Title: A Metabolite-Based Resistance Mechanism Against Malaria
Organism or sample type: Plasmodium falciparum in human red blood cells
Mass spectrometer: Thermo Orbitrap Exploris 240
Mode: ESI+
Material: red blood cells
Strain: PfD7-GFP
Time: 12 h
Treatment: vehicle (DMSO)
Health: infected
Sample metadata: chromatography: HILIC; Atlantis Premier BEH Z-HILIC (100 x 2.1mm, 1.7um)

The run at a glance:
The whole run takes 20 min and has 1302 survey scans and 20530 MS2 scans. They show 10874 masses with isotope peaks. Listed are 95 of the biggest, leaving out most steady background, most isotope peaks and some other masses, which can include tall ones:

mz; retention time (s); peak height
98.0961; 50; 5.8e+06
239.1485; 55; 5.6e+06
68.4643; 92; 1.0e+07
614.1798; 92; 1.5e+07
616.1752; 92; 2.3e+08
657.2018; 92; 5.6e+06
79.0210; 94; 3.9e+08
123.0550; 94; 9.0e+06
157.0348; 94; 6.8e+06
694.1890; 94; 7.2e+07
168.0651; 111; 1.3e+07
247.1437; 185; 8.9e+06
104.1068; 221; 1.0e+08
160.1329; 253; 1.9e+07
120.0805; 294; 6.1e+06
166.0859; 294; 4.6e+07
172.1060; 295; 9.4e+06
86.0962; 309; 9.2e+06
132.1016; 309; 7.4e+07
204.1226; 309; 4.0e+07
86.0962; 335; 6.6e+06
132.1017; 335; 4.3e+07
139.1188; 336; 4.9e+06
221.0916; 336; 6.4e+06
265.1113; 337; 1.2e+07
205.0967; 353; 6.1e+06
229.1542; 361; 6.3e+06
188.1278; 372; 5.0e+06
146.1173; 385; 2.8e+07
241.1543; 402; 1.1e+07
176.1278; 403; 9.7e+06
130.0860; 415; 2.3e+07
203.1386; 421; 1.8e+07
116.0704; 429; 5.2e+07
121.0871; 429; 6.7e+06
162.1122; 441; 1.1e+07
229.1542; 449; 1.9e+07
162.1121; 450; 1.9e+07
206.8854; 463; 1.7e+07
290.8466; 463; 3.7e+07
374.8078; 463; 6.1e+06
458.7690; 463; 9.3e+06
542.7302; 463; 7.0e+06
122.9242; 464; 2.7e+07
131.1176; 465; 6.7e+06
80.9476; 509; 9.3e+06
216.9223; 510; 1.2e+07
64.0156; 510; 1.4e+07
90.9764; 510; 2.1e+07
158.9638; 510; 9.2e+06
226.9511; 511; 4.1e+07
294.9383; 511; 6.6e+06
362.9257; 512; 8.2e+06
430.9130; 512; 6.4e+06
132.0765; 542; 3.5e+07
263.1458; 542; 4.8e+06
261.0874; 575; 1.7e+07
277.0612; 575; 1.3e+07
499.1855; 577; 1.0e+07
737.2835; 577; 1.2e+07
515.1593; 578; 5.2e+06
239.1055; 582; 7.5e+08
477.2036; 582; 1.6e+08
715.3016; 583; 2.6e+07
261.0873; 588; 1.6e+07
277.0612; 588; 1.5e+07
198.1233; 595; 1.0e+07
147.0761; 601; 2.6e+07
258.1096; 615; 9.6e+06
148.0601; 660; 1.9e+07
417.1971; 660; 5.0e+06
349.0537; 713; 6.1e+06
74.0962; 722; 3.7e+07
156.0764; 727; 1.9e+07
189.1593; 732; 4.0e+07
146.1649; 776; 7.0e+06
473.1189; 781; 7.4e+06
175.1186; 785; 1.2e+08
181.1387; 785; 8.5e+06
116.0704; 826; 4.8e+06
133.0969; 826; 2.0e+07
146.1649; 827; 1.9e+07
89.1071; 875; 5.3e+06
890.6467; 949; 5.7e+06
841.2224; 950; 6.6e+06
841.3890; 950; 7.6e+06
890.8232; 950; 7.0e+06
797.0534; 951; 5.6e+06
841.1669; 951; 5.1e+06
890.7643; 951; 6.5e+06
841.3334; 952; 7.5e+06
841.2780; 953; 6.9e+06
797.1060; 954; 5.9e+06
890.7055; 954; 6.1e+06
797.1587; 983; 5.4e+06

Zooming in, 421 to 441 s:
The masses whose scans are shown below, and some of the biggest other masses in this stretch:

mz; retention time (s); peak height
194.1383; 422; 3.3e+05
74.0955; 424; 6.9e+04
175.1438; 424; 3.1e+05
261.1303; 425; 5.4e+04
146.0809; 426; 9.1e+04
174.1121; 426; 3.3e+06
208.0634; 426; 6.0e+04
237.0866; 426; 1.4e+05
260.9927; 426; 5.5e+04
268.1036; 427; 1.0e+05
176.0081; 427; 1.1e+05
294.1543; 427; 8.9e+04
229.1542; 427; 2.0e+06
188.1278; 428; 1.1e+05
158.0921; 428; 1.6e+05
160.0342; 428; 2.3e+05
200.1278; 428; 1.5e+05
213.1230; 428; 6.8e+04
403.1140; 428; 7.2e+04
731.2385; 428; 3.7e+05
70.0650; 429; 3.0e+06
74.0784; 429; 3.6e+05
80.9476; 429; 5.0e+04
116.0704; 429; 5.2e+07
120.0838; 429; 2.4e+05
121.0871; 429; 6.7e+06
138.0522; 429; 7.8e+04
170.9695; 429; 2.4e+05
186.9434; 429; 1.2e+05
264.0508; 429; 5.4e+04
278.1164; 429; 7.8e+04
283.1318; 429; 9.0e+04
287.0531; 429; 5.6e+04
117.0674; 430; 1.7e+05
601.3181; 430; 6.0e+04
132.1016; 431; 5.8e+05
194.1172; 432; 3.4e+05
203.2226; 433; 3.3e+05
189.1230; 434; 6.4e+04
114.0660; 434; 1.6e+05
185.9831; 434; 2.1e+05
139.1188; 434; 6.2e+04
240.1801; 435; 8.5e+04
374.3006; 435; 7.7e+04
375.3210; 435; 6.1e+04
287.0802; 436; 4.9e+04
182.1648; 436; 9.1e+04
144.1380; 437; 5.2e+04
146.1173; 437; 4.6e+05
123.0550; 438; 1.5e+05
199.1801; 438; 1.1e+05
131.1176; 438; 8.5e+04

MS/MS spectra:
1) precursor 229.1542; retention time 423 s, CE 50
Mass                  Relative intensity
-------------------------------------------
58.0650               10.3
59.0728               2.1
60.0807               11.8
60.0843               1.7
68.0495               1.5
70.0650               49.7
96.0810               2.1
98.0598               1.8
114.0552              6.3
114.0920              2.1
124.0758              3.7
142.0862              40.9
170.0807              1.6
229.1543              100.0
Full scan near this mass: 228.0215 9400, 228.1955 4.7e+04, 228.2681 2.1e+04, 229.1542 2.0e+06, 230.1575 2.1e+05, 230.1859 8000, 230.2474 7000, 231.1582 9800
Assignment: [M]+ of C11H21N2O3; best candidate, uncertain: Tmap, CC(C(=O)N1CCCC1C(=O)[O-])[N+](C)(C)C. Confidence 0.70. Likely class: Carboxylic acids and derivatives.
Ranked candidates for C11H20N2O3 [M]+: Tmap, CC(C(=O)N1CCCC1C(=O)[O-])[N+](C)(C)C, p=70%; other, p=30%

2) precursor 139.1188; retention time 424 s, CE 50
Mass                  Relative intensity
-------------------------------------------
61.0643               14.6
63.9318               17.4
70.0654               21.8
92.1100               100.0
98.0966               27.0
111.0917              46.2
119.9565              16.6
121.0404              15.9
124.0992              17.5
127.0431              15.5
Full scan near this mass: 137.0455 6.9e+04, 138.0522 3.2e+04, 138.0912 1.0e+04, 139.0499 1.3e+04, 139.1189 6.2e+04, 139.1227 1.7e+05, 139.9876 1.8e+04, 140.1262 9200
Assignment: No formula scored well. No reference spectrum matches. The spectrum may be mixed.

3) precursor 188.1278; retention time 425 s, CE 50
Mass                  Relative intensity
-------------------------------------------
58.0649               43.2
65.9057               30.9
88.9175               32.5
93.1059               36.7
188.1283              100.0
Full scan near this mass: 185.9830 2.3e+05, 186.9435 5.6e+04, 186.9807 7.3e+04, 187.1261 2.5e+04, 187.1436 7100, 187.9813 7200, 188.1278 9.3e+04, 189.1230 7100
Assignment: Likely formula C9H17NO3 ([M+H]+, ion C9H18NO3+).

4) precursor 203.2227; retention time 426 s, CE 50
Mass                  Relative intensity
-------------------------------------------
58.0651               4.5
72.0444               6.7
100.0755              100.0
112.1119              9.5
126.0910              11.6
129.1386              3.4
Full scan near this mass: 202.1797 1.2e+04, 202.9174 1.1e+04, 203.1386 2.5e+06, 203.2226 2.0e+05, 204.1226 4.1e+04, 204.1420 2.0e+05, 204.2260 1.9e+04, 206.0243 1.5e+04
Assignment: Ion formula probably C10H27N4+. The spectrum may be mixed.

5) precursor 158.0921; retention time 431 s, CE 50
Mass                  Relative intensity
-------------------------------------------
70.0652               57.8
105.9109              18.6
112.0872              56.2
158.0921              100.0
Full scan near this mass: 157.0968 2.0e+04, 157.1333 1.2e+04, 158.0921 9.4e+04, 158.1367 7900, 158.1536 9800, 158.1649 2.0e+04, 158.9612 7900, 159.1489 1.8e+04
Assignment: Losses from the precursor: CH2O2 to 112.0872. Likely formula C6H11N3O2 ([M+H]+, ion C6H12N3O2+). Confidence 0.86. Likely class: Carboxylic acids and derivatives.
Ranked candidates for C6H11N3O2 [M+H]+: 4,6-dimethyl-1,2,5-triazepane-3,7-dione, CC1NC(C)C(O)=NN=C1O, p=13%; other, p=87%

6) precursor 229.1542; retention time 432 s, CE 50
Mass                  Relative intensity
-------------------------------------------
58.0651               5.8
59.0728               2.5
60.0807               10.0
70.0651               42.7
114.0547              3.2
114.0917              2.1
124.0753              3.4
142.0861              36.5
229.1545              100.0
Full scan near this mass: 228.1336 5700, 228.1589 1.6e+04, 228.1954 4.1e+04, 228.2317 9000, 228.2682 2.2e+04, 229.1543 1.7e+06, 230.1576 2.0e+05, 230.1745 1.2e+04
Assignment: [M]+ of C11H21N2O3; best candidate, uncertain: Tmap, CC(C(=O)N1CCCC1C(=O)[O-])[N+](C)(C)C. Confidence 0.70. Likely class: Carboxylic acids and derivatives.
Ranked candidates for C11H20N2O3 [M]+: Tmap, CC(C(=O)N1CCCC1C(=O)[O-])[N+](C)(C)C, p=70%; other, p=30%

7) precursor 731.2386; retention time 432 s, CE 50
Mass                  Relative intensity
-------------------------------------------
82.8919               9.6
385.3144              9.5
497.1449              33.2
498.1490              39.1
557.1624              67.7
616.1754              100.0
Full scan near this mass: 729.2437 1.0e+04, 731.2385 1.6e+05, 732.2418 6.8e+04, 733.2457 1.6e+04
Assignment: Tentative formulas, best first: C23H45FN4O19P+ 0.81; C24H49N2O19P2+ 0.19. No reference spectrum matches.

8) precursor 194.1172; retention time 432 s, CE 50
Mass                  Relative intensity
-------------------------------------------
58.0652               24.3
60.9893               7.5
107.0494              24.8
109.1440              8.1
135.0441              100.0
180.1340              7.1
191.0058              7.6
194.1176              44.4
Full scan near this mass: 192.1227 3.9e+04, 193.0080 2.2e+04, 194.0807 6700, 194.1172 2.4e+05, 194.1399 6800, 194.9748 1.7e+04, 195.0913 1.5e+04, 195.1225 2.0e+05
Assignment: Losses from the precursor: C3H9N to 135.0441. By mass alone: 107.0494 C7H7O+, 58.0652 C3H8N+. No formula scored well. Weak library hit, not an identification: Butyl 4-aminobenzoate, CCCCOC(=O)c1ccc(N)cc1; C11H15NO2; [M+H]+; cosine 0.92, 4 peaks.

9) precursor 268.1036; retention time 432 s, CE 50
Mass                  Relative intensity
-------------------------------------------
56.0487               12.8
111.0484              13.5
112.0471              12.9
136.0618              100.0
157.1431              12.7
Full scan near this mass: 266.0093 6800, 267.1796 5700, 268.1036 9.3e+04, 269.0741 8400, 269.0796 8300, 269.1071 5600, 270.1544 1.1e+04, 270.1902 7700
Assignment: Losses from the precursor: C5H8O4 to 136.0618. Ion formula probably C10H14N5O4+. Confidence 0.79.
Ranked candidates for C10H13N5O4 [M+H]+: 2-(hydroxymethyl)-5-(2-imino-1H-purin-9-yl)oxolane-3,4-diol, N=c1nc2c(c[nH]1)ncn2C1OC(CO)C(O)C1O, p=16%; Adenosine, Nc1ncnc2c1ncn2C1OC(CO)C(O)C1O, p=4%; 2-(6-aminopurin-9-yl)oxane-3,4,5-triol, Nc1ncnc2c1ncn2C1OCC(O)C(O)C1O, p=3%; other, p=77%

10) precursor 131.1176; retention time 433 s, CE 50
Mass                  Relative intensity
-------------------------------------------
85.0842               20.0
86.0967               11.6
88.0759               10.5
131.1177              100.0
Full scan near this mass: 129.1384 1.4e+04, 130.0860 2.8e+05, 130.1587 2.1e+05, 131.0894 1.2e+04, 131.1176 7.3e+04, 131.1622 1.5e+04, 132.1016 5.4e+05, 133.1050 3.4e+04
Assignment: Losses from the precursor: CH3NO to 86.0967. Likely formula C6H14N2O ([M+H]+, ion C6H15N2O+). Confidence 0.72.
Ranked candidates for C6H14N2O [M+H]+: 2-(ethylamino)butanamide, CCNC(CC)C(N)=O, p=15%; isoleucinamide, CCC(C)C(N)C(N)=O, p=6%; CC(C)CC(N)C(N)=O, p=5%; other, p=74%

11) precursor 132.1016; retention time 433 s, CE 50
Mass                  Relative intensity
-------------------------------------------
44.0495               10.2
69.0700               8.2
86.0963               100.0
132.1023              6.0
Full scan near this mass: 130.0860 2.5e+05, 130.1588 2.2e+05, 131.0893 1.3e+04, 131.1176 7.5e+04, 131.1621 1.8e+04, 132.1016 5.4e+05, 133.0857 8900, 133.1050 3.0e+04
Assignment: Losses from the precursor: CH2O2 to 86.0963. [M+H]+ of C6H13NO2; probably Leucine, CC(C)CC(N)C(=O)O or a near isomer. Confidence 0.83. Likely class: Carboxylic acids and derivatives.

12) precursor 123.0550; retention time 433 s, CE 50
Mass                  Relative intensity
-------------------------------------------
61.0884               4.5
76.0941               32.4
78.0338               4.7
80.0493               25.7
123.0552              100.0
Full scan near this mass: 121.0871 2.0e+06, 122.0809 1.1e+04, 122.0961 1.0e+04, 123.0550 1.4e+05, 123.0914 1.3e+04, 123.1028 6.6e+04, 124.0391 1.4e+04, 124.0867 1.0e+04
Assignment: Losses from the precursor: HNCO to 80.0493, CH3NO to 78.0338. Likely formula C6H6N2O ([M+H]+, ion C6H7N2O+).

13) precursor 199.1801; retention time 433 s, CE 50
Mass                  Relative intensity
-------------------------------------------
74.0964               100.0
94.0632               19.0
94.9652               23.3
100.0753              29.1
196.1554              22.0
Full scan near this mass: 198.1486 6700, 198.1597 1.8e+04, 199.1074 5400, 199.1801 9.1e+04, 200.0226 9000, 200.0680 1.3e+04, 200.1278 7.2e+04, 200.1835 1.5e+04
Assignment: Likely formula C11H22N2O ([M+H]+, ion C11H23N2O+). Confidence 0.86. Likely class: Organic carbonic acids and derivatives.
Ranked candidates for C11H22N2O [M+H]+: 3-cyclohexyl-1,1-diethylurea, CCN(CC)C(=O)NC1CCCCC1, p=44%; other, p=56%

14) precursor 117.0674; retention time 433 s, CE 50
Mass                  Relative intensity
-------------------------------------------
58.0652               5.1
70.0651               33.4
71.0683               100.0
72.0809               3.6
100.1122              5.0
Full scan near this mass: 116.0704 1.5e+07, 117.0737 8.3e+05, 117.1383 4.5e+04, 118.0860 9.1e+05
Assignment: By mass alone: 70.0651 C4H8N+, 58.0652 C3H8N+. Commonly read as 70.0651 (proline immonium), though other structures fit. No formula scored well. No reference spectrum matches. The spectrum may be mixed.

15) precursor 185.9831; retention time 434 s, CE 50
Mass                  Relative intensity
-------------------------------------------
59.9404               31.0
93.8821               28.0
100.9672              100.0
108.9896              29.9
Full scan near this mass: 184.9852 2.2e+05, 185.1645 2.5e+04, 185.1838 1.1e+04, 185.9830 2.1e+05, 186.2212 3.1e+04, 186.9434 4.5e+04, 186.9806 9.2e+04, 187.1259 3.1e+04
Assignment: Reads as inorganic or metal-containing ion. Confidence 0.65.

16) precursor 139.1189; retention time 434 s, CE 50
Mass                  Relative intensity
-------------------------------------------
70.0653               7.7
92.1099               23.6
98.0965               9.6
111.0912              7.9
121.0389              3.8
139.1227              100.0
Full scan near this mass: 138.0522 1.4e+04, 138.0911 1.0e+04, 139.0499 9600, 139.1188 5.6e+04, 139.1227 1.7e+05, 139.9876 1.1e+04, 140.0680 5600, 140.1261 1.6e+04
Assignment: No formula scored well. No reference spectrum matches. The spectrum may be mixed.

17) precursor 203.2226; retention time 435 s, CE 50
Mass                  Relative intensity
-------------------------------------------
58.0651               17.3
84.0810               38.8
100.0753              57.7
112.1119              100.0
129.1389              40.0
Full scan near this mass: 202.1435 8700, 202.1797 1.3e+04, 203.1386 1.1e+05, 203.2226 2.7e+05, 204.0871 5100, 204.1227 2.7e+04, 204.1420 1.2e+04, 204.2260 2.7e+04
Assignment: [M+H]+ of C10H26N4, probably Spermine, NCCCNCCCCNCCCN.

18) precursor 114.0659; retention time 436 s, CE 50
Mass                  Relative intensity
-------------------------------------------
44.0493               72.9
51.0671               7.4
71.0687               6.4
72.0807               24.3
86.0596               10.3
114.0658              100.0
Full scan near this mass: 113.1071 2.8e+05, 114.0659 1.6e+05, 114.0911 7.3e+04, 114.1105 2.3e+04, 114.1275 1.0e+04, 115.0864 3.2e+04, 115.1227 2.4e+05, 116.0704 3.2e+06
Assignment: Likely formula C4H7N3O ([M+H]+, ion C4H8N3O+). Confidence 0.84.
Ranked candidates for C4H7N3O [M+H]+: Creatinine, CN1CC(=O)NC1=N, p=30%; other, p=70%

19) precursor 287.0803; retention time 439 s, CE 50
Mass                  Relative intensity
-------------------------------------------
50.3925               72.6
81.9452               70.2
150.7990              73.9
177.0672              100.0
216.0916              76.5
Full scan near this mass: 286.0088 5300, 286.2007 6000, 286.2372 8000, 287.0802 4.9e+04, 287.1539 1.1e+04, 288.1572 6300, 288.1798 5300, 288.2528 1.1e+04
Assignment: Ion formula probably C9H21O6P2+. This scan alone may not settle the call. Much of the strong signal is not assigned to this ion.

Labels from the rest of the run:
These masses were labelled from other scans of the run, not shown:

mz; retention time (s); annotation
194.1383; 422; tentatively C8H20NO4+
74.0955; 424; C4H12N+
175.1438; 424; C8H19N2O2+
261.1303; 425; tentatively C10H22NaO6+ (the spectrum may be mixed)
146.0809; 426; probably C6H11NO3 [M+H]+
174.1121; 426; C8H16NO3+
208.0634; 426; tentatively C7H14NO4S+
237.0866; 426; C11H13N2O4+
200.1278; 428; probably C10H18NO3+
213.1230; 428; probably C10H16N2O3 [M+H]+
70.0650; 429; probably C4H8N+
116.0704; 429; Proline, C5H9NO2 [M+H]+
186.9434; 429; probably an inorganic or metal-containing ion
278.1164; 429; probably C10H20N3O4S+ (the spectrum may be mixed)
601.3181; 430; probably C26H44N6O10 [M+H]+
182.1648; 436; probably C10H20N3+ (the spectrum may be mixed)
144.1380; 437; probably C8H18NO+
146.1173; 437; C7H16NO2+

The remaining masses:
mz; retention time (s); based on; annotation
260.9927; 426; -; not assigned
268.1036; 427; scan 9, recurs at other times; tentatively C10H14N5O4+ (perhaps background, or a peak's tail)
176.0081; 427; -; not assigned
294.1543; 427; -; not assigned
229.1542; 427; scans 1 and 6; tentatively Tmap, C11H21N2O3 [M]+
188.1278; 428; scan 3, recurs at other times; probably C9H17NO3 [M+H]+ (perhaps background, or a peak's tail)
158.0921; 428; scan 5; probably C6H11N3O2 [M+H]+
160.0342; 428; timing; probably [M+2Na-H]+ of the molecule that gives 116.0704 (Proline)
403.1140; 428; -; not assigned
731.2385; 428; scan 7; not assigned
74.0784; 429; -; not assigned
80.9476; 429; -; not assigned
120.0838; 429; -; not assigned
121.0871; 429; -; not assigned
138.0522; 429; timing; probably [M+Na]+ of the molecule that gives 116.0704 (Proline)
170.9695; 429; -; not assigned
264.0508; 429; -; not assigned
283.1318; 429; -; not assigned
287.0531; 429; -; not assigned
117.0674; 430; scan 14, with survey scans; probably an isotope peak of 116.0704
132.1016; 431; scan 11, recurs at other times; likely Leucine or an isomer, C6H13NO2 [M+H]+ (perhaps background, or a peak's tail)
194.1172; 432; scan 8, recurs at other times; not assigned (perhaps background, or a peak's tail)
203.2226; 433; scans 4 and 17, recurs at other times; likely Spermine, C10H26N4 [M+H]+ (perhaps background, or a peak's tail)
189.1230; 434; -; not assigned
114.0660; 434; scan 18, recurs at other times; probably C4H7N3O [M+H]+ (perhaps background, or a peak's tail)
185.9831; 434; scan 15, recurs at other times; probably an inorganic or metal-containing ion (perhaps background, or a peak's tail)
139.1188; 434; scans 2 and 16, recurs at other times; not assigned (perhaps background, or a peak's tail)
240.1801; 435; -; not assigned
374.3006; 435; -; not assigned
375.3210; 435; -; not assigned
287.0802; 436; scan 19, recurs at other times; tentatively C9H21O6P2+ (the spectrum may be mixed) (perhaps background, or a peak's tail)
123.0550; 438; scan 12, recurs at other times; probably C6H6N2O [M+H]+ (perhaps background, or a peak's tail)
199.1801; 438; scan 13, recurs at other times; probably C11H22N2O [M+H]+ (perhaps background, or a peak's tail)
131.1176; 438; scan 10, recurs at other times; probably C6H14N2O [M+H]+ (perhaps background, or a peak's tail)

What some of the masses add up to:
- At 429 s, 3 masses probably come from one molecule, Proline (C5H9NO2): 116.0704 [M+H]+, 138.0522 [M+Na]+ and 160.0342 [M+2Na-H]+.